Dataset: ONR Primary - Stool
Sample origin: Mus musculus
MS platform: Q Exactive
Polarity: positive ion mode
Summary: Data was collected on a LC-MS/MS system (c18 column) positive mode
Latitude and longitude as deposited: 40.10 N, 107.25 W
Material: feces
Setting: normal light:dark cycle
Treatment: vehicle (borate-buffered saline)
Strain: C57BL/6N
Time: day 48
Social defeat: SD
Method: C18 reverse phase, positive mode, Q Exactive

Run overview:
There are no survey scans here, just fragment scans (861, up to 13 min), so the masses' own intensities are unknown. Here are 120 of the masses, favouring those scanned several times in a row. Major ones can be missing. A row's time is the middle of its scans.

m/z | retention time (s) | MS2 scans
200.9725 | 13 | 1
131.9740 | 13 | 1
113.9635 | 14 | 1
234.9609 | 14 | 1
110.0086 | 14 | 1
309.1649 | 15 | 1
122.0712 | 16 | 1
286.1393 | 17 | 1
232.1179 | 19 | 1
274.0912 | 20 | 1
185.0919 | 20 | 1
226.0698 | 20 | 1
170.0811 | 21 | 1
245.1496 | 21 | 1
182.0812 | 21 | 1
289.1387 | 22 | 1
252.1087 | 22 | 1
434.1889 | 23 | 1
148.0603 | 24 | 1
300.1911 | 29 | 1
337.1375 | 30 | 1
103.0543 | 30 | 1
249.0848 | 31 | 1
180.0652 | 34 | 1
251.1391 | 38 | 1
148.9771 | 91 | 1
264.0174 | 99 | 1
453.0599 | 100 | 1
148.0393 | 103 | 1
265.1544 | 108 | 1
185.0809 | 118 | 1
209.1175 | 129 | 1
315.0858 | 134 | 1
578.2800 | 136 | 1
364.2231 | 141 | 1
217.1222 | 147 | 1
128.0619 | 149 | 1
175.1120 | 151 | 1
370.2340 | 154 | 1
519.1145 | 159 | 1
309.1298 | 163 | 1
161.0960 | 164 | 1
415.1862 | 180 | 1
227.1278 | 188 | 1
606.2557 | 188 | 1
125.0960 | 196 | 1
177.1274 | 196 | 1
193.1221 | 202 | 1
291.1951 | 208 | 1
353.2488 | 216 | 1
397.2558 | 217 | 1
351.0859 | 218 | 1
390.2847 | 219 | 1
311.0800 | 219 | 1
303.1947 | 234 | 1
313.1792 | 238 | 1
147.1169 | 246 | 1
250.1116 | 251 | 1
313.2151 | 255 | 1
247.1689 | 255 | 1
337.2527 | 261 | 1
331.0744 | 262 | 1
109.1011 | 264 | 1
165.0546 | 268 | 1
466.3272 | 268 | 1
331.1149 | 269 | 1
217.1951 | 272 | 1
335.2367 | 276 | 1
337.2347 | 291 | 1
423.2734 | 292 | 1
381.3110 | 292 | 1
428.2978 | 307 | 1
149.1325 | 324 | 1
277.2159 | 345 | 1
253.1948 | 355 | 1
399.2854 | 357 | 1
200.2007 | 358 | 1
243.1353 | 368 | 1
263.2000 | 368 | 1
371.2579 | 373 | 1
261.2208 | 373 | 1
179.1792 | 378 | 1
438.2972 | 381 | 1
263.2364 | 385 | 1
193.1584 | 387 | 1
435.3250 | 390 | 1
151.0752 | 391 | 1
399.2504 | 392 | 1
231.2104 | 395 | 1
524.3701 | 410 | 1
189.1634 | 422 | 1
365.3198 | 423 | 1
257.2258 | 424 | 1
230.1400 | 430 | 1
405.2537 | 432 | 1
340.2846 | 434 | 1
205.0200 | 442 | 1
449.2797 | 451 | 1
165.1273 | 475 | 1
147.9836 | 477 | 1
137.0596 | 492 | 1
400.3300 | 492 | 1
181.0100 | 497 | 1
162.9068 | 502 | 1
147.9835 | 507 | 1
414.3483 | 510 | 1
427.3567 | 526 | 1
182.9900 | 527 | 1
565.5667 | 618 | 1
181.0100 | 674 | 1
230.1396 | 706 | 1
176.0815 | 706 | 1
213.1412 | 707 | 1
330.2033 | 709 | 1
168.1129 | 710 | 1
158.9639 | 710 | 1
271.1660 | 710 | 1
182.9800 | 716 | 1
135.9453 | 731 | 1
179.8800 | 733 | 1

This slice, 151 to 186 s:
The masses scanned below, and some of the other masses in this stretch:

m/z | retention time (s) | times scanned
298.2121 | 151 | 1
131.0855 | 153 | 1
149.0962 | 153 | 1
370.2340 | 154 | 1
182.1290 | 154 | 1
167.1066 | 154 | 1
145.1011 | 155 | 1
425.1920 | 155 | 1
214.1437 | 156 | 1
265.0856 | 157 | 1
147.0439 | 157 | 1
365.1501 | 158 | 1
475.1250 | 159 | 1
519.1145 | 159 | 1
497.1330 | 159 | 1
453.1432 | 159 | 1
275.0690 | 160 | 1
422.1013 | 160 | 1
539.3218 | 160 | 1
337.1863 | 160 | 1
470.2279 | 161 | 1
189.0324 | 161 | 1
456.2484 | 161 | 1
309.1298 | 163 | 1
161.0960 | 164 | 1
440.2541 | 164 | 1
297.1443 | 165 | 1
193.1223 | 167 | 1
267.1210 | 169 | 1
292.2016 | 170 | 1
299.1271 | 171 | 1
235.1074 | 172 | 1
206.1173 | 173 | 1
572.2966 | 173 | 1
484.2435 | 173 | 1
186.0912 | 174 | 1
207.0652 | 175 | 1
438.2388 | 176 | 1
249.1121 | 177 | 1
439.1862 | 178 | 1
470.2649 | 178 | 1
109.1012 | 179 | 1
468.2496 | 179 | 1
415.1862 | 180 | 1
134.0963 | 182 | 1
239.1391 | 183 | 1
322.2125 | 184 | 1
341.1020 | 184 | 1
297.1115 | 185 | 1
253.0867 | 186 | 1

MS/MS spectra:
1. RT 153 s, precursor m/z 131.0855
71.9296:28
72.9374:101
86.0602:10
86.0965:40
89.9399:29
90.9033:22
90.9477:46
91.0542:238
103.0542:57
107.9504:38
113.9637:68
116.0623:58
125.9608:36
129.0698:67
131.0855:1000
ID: Precursor loses C2H4 to 103.0542. Fragments with one fitting formula: 129.0698 C10H9+, 103.0542 C8H7+, 91.0542 C7H7+. No confident formula. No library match.

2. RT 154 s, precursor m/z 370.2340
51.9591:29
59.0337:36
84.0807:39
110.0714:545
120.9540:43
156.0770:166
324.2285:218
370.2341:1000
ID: Best ion formula, uncertain: C18H32N3O5+. Likely class: Carboxylic acids and derivatives.
Peak formulas, by exact mass: m/z 370.2341 C18H32N3O5+ precursor; m/z 324.2285 C17H30N3O3+ (CH2O2 lost); m/z 156.0770 C6H10N3O2+; m/z 110.0714 C5H8N3+; m/z 84.0807 C5H10N+

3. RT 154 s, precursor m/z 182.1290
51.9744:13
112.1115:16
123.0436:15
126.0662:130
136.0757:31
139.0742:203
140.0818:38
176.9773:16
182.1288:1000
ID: Best ion formula, uncertain: C9H16N3O+.
Peak formulas, by exact mass: m/z 182.1288 C9H16N3O+ precursor; m/z 140.0818 C6H10N3O+ (C3H6 lost); m/z 139.0742 C6H9N3O+•; m/z 136.0757 C8H10NO+ (CH6N2 lost); m/z 126.0662 C5H8N3O+ (C4H8 lost); m/z 112.1115 C7H14N+ (C2H2N2O lost)

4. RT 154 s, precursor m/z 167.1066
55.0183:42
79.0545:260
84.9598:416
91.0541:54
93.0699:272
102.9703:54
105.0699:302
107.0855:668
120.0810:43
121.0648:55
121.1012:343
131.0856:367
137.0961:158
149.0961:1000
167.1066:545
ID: Ion formula C10H15O2+; adduct and structure open.
Peak formulas, by exact mass: m/z 167.1066 C10H15O2+ precursor; m/z 149.0961 C10H13O+ (H2O lost); m/z 137.0961 C9H13O+ (CH2O lost); m/z 131.0856 C10H11+ (2 H2O lost); m/z 121.1012 C9H13+ (CH2O2 lost); m/z 121.0648 C8H9O+ (C2H6O lost); m/z 107.0855 C8H11+ (C2H4O2 lost); m/z 105.0699 C8H9+ (C2H6O2 lost); m/z 93.0699 C7H9+ (C3H6O2 lost); m/z 91.0541 C7H7+ (C3H8O2 lost); m/z 79.0545 C6H7+ (C4H8O2 lost); m/z 55.0183 C3H3O+

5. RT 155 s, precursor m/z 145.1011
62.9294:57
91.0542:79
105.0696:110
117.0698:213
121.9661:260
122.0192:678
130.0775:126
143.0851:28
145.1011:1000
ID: Ion formula C11H13+; adduct and structure open. This scan alone may not settle the call.

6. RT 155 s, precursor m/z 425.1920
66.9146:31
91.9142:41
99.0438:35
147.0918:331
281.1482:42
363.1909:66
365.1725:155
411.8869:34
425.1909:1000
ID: Ion C20H29N2O8+, likely [M+H]+ of C20H28N2O8; structure open. This scan alone may not settle the call.
Peak formulas, by exact mass: m/z 425.1909 C20H29N2O8+ precursor; m/z 363.1909 C19H27N2O5+ (CH2O3 lost); m/z 147.0918 C9H11N2+; m/z 99.0438 C5H7O2+

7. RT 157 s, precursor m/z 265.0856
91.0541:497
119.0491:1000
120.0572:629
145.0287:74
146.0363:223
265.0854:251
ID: Ion formula C17H13O3+; adduct and structure open.
Peak formulas, by exact mass: m/z 265.0854 C17H13O3+ precursor; m/z 146.0363 C9H6O2+•; m/z 145.0287 C9H5O2+; m/z 120.0572 C8H8O+•; m/z 119.0491 C8H7O+; m/z 91.0541 C7H7+

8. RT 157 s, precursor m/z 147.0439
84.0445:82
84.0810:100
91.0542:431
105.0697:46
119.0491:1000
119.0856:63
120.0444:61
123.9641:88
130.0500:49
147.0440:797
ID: Precursor loses CO to 119.0491. Fragments with one fitting formula: 91.0542 C7H7+, 84.0810 C5H10N+, 84.0445 C4H6NO+. No confident formula. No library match.

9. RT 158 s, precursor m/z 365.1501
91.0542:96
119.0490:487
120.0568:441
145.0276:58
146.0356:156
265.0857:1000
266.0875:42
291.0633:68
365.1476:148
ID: Best ion formula, uncertain: C16H26N2NaO4S+. Another ion of the same compound would help confirm this.
Peak formulas, by exact mass: m/z 365.1476 C16H26N2NaO4S+ precursor; m/z 146.0356 C9H6O2+•; m/z 145.0276 C9H5O2+; m/z 120.0568 C8H8O+•; m/z 119.0490 C8H7O+; m/z 91.0542 C7H7+

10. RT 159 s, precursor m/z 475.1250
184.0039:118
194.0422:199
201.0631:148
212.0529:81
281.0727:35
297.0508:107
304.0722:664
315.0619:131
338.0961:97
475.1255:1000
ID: Best ion formula, uncertain: C19H24N4NaO7S+. Another ion of the same compound would help confirm this.
Peak formulas, by exact mass: m/z 475.1255 C19H24N4NaO7S+ precursor; m/z 281.0727 C14H14N2NaOS+; m/z 201.0631 C9H10N2NaO2+; m/z 194.0422 C7H9NNaO4+

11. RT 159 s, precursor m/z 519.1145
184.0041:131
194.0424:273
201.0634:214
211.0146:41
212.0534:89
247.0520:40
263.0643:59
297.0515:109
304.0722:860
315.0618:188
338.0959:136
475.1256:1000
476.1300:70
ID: Ion C20H24N4NaO9S+, likely [M+Na]+ of C20H24N4O9S; structure open. Likely class: Carboxylic acids and derivatives. Another ion of the same compound would help confirm this.
Peak formulas, by exact mass: m/z 475.1256 C19H24N4NaO7S+ (CO2 lost); m/z 201.0634 C9H10N2NaO2+; m/z 194.0424 C7H9NNaO4+; m/z 184.0041 C5H7NNaO3S+

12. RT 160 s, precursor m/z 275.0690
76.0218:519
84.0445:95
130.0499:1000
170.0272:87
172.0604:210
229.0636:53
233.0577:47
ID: Ion formula C10H15N2O5S+; adduct and structure open. Likely class: Carboxylic acids and derivatives.
Peak formulas, by exact mass: m/z 229.0636 C9H13N2O3S+ (CH2O2 lost); m/z 172.0604 C7H10NO4+; m/z 170.0272 C7H8NO2S+; m/z 130.0499 C5H8NO3+; m/z 84.0445 C4H6NO+; m/z 76.0218 C2H6NS+

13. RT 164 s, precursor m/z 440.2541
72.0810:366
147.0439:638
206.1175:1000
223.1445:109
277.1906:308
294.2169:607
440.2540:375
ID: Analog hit: Dicoumaroyl Spermidine | O=C(C=Cc1ccc(O)cc1)NCCCCNCCCNC(=O)C=Cc1ccc(O)cc1 | [M+H]+ | delta +2.0157 | +H2. Ion C25H34N3O4+, neutral C25H33N3O4. The link is tentative.
Peak formulas, by exact mass: m/z 440.2540 C25H34N3O4+ precursor; m/z 294.2169 C16H28N3O2+; m/z 277.1906 C16H25N2O2+; m/z 223.1445 C12H19N2O2+; m/z 206.1175 C12H16NO2+; m/z 147.0439 C9H7O2+; m/z 72.0810 C4H10N+

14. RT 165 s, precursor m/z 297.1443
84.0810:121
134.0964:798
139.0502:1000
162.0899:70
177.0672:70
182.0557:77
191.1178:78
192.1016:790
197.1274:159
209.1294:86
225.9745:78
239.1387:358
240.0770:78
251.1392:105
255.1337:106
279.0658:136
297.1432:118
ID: Ion C14H21N2O5+, likely [M+H]+ of C14H20N2O5; structure open.
Peak formulas, by exact mass: m/z 297.1432 C14H21N2O5+ precursor; m/z 255.1337 C12H19N2O4+ (C2H2O lost); m/z 251.1392 C13H19N2O3+ (CH2O2 lost); m/z 239.1387 C12H19N2O3+ (C2H2O2 lost); m/z 209.1294 C11H17N2O2+ (C3H4O3 lost); m/z 192.1016 C11H14NO2+; m/z 191.1178 C11H15N2O+; m/z 139.0502 C6H7N2O2+; m/z 134.0964 C9H12N+; m/z 84.0810 C5H10N+

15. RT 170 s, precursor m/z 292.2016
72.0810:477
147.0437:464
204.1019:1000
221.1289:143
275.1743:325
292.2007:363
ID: Ion C16H26N3O2+, likely [M+H]+ of C16H25N3O2; structure open.
Chance of each structure for C16H25N3O2 [M+H]+: NCCCCNCCCNC(=O)C=Cc1ccc(O)cc1 (in silico), p=19%; p-Coumaroyl spermidine, NCCCNCCCCNC(=O)C=Cc1ccc(O)cc1, p=13%; none of these, p=68%
Peak formulas, by exact mass: m/z 292.2007 C16H26N3O2+ precursor; m/z 275.1743 C16H23N2O2+ (NH3 lost); m/z 221.1289 C12H17N2O2+ (C4H9N lost); m/z 204.1019 C12H14NO2+ (C4H12N2 lost); m/z 147.0437 C9H7O2+; m/z 72.0810 C4H10N+

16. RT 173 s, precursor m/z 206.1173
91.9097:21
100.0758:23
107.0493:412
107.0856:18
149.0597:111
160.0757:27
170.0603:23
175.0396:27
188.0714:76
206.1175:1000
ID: Ion formula C12H16NO2+; adduct and structure open.
Peak formulas, by exact mass: m/z 206.1175 C12H16NO2+ precursor; m/z 160.0757 C10H10NO+ (C2H6O lost); m/z 149.0597 C9H9O2+ (C3H7N lost); m/z 107.0856 C8H11+ (C4H5NO2 lost); m/z 107.0493 C7H7O+ (C5H9NO lost); m/z 100.0758 C5H10NO+

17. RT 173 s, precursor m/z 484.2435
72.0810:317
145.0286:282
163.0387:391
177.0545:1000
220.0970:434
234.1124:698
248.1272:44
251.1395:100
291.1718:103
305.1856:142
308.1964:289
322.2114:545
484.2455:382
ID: Ion formula C26H34N3O6+; adduct and structure open.
Peak formulas, by exact mass: m/z 484.2455 C26H34N3O6+ precursor; m/z 322.2114 C17H28N3O3+; m/z 308.1964 C16H26N3O3+; m/z 305.1856 C17H25N2O3+; m/z 291.1718 C19H21N3+•; m/z 251.1395 C13H19N2O3+; m/z 248.1272 C14H18NO3+; m/z 234.1124 C13H16NO3+; m/z 220.0970 C12H14NO3+; m/z 177.0545 C10H9O3+; m/z 163.0387 C9H7O3+; m/z 145.0286 C9H5O2+; m/z 72.0810 C4H10N+

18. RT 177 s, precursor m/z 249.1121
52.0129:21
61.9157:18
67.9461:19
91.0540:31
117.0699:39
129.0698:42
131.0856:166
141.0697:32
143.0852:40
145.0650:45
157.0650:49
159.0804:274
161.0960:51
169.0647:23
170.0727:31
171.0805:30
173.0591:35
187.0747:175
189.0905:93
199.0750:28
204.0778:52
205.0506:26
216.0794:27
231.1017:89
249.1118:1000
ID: Ion formula C14H17O4+; adduct and structure open.
Peak formulas, by exact mass: m/z 249.1118 C14H17O4+ precursor; m/z 231.1017 C14H15O3+ (H2O lost); m/z 205.0506 C11H9O4+ (C3H8 lost); m/z 204.0778 C12H12O3+•; m/z 199.0750 C13H11O2+; m/z 189.0905 C12H13O2+ (C2H4O2 lost); m/z 187.0747 C12H11O2+ (C2H6O2 lost); m/z 173.0591 C11H9O2+ (C3H8O2 lost); m/z 171.0805 C12H11O+ (C2H6O3 lost); m/z 170.0727 C12H10O+•; m/z 169.0647 C12H9O+; m/z 161.0960 C11H13O+ (C3H4O3 lost); m/z 159.0804 C11H11O+ (C3H6O3 lost); m/z 157.0650 C11H9O+ (C3H8O3 lost); m/z 145.0650 C10H9O+; m/z 143.0852 C11H11+; m/z 141.0697 C11H9+; m/z 131.0856 C10H11+; m/z 129.0698 C10H9+; m/z 117.0699 C9H9+; m/z 91.0540 C7H7+

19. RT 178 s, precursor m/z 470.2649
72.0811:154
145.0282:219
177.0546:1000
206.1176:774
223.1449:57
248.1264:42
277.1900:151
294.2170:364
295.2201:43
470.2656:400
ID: Ion C26H36N3O5+, likely [M+H]+ of C26H35N3O5; structure open. Likely class: Cinnamic acids and derivatives.
Chance of each structure for C26H35N3O5 [M+H]+: COc1cc(C=CC(=O)N(CCCCN)CCCNC(=O)CCc2ccc(O)cc2)ccc1O (in silico), p=9%; COc1cc(C=CC(=O)NCCCCNCCCNC(=O)CCc2ccc(O)cc2)ccc1O (in silico), p=7%; none of these, p=84%
Peak formulas, by exact mass: m/z 470.2656 C26H36N3O5+ precursor; m/z 294.2170 C16H28N3O2+; m/z 277.1900 C16H25N2O2+; m/z 223.1449 C12H19N2O2+; m/z 206.1176 C12H16NO2+; m/z 177.0546 C10H9O3+; m/z 145.0282 C9H5O2+; m/z 72.0811 C4H10N+

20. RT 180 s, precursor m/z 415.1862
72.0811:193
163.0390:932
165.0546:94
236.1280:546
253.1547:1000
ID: Ion C22H27N2O6+, likely [M+H]+ of C22H26N2O6; structure open. Likely class: Cinnamic acids and derivatives.
Chance of each structure for C22H26N2O6 [M+H]+: O=C(C=Cc1ccc(O)c(O)c1)NCCCCNC(=O)CCc1ccc(O)c(O)c1 (in silico), p=22%; none of these, p=78%
Peak formulas, by exact mass: m/z 253.1547 C13H21N2O3+; m/z 236.1280 C13H18NO3+; m/z 165.0546 C9H9O3+; m/z 163.0390 C9H7O3+; m/z 72.0811 C4H10N+

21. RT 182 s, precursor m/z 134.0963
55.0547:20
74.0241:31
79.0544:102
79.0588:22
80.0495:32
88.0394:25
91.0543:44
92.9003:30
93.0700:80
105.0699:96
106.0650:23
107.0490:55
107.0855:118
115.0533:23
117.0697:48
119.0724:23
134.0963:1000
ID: Ion formula C9H12N+; adduct and structure open.
Peak formulas, by exact mass: m/z 134.0963 C9H12N+ precursor; m/z 119.0724 C8H9N+•; m/z 117.0697 C9H9+ (NH3 lost); m/z 107.0855 C8H11+ (HCN lost); m/z 106.0650 C7H8N+ (C2H4 lost); m/z 105.0699 C8H9+ (CH3N lost); m/z 93.0700 C7H9+ (C2H3N lost); m/z 91.0543 C7H7+ (C2H5N lost); m/z 80.0495 C5H6N+ (C4H6 lost); m/z 79.0544 C6H7+ (C3H5N lost); m/z 55.0547 C4H7+ (C5H5N lost)

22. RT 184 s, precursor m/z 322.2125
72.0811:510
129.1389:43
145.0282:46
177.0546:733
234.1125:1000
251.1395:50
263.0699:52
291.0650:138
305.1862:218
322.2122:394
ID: Ion C17H28N3O3+, likely [M+H]+ of C17H27N3O3; structure open.
Chance of each structure for C17H27N3O3 [M+H]+: COc1cc(C=CC(=O)NCCCNCCCCN)ccc1O (in silico), p=18%; COc1cc(C=CC(=O)NCCCCNCCCN)ccc1O, p=16%; none of these, p=66%
Peak formulas, by exact mass: m/z 322.2122 C17H28N3O3+ precursor; m/z 305.1862 C17H25N2O3+ (NH3 lost); m/z 251.1395 C13H19N2O3+ (C4H9N lost); m/z 234.1125 C13H16NO3+ (C4H12N2 lost); m/z 177.0546 C10H9O3+; m/z 145.0282 C9H5O2+; m/z 129.1389 C7H17N2+; m/z 72.0811 C4H10N+

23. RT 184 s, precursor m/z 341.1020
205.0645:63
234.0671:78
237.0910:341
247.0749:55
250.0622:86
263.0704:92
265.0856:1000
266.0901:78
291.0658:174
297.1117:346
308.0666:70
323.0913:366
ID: Ion C19H17O6+, likely [M+H]+ of C19H16O6; structure open.
Peak formulas, by exact mass: m/z 323.0913 C19H15O5+ (H2O lost); m/z 297.1117 C18H17O4+ (CO2 lost); m/z 291.0658 C18H11O4+; m/z 265.0856 C17H13O3+ (C2H4O3 lost); m/z 263.0704 C17H11O3+ (C2H6O3 lost); m/z 247.0749 C17H11O2+ (C2H6O4 lost); m/z 237.0910 C16H13O2+; m/z 205.0645 C15H9O+

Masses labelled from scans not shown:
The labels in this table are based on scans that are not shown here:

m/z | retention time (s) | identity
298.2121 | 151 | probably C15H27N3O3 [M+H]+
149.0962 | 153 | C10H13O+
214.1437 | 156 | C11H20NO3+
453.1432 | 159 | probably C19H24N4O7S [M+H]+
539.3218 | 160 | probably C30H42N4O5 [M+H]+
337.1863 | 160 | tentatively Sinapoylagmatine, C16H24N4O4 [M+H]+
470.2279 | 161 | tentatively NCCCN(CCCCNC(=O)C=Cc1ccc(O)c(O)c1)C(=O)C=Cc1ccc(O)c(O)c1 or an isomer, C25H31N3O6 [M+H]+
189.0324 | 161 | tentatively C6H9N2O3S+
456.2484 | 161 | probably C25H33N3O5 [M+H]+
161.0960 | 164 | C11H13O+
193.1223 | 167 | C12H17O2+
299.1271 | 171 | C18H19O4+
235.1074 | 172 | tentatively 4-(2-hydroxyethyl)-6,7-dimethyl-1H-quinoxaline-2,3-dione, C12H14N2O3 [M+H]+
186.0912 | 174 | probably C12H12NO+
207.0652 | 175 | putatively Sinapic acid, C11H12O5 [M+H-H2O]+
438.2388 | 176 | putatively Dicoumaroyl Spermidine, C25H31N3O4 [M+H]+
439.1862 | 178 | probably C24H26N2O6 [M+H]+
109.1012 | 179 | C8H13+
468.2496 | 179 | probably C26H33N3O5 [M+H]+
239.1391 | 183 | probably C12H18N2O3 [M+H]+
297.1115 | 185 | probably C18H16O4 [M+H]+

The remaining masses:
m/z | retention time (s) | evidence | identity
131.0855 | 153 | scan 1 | no label
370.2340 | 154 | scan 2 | tentatively C18H32N3O5+
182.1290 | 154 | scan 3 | tentatively C9H16N3O+
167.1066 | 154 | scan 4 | C10H15O2+
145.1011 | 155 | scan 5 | probably C11H13+
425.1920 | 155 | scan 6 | probably C20H28N2O8 [M+H]+
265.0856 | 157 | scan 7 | C17H13O3+
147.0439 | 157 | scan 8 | no label
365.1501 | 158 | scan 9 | tentatively C16H26N2NaO4S+
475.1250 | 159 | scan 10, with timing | probably [M+Na]+ of the molecule that gives 453.1432 (C19H24N4O7S)
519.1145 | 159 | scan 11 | probably C20H24N4O9S [M+Na]+
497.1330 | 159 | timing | probably [M+H]+ of the molecule that gives 519.1145 (C20H24N4O9S)
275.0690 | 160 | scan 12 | C10H15N2O5S+
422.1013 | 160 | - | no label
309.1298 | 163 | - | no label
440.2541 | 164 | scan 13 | probably C25H33N3O4 [M+H]+
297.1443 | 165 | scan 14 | probably C14H20N2O5 [M+H]+
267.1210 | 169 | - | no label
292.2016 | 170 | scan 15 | probably C16H25N3O2 [M+H]+
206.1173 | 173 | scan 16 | C12H16NO2+
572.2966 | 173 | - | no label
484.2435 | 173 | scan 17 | C26H34N3O6+
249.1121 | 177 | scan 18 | C14H17O4+
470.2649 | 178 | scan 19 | probably C26H35N3O5 [M+H]+
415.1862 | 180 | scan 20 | probably C22H26N2O6 [M+H]+
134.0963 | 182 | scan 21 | C9H12N+
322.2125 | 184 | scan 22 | probably C17H27N3O3 [M+H]+
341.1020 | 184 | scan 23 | probably C19H16O6 [M+H]+
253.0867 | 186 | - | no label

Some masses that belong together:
- At 159 s, 2 masses probably come from one molecule, C20H24N4O9S: 519.1145 [M+Na]+ and 497.1330 [M+H]+.
- At 159 s, 2 masses probably come from one molecule, C19H24N4O7S: 453.1432 [M+H]+ and 475.1250 [M+Na]+.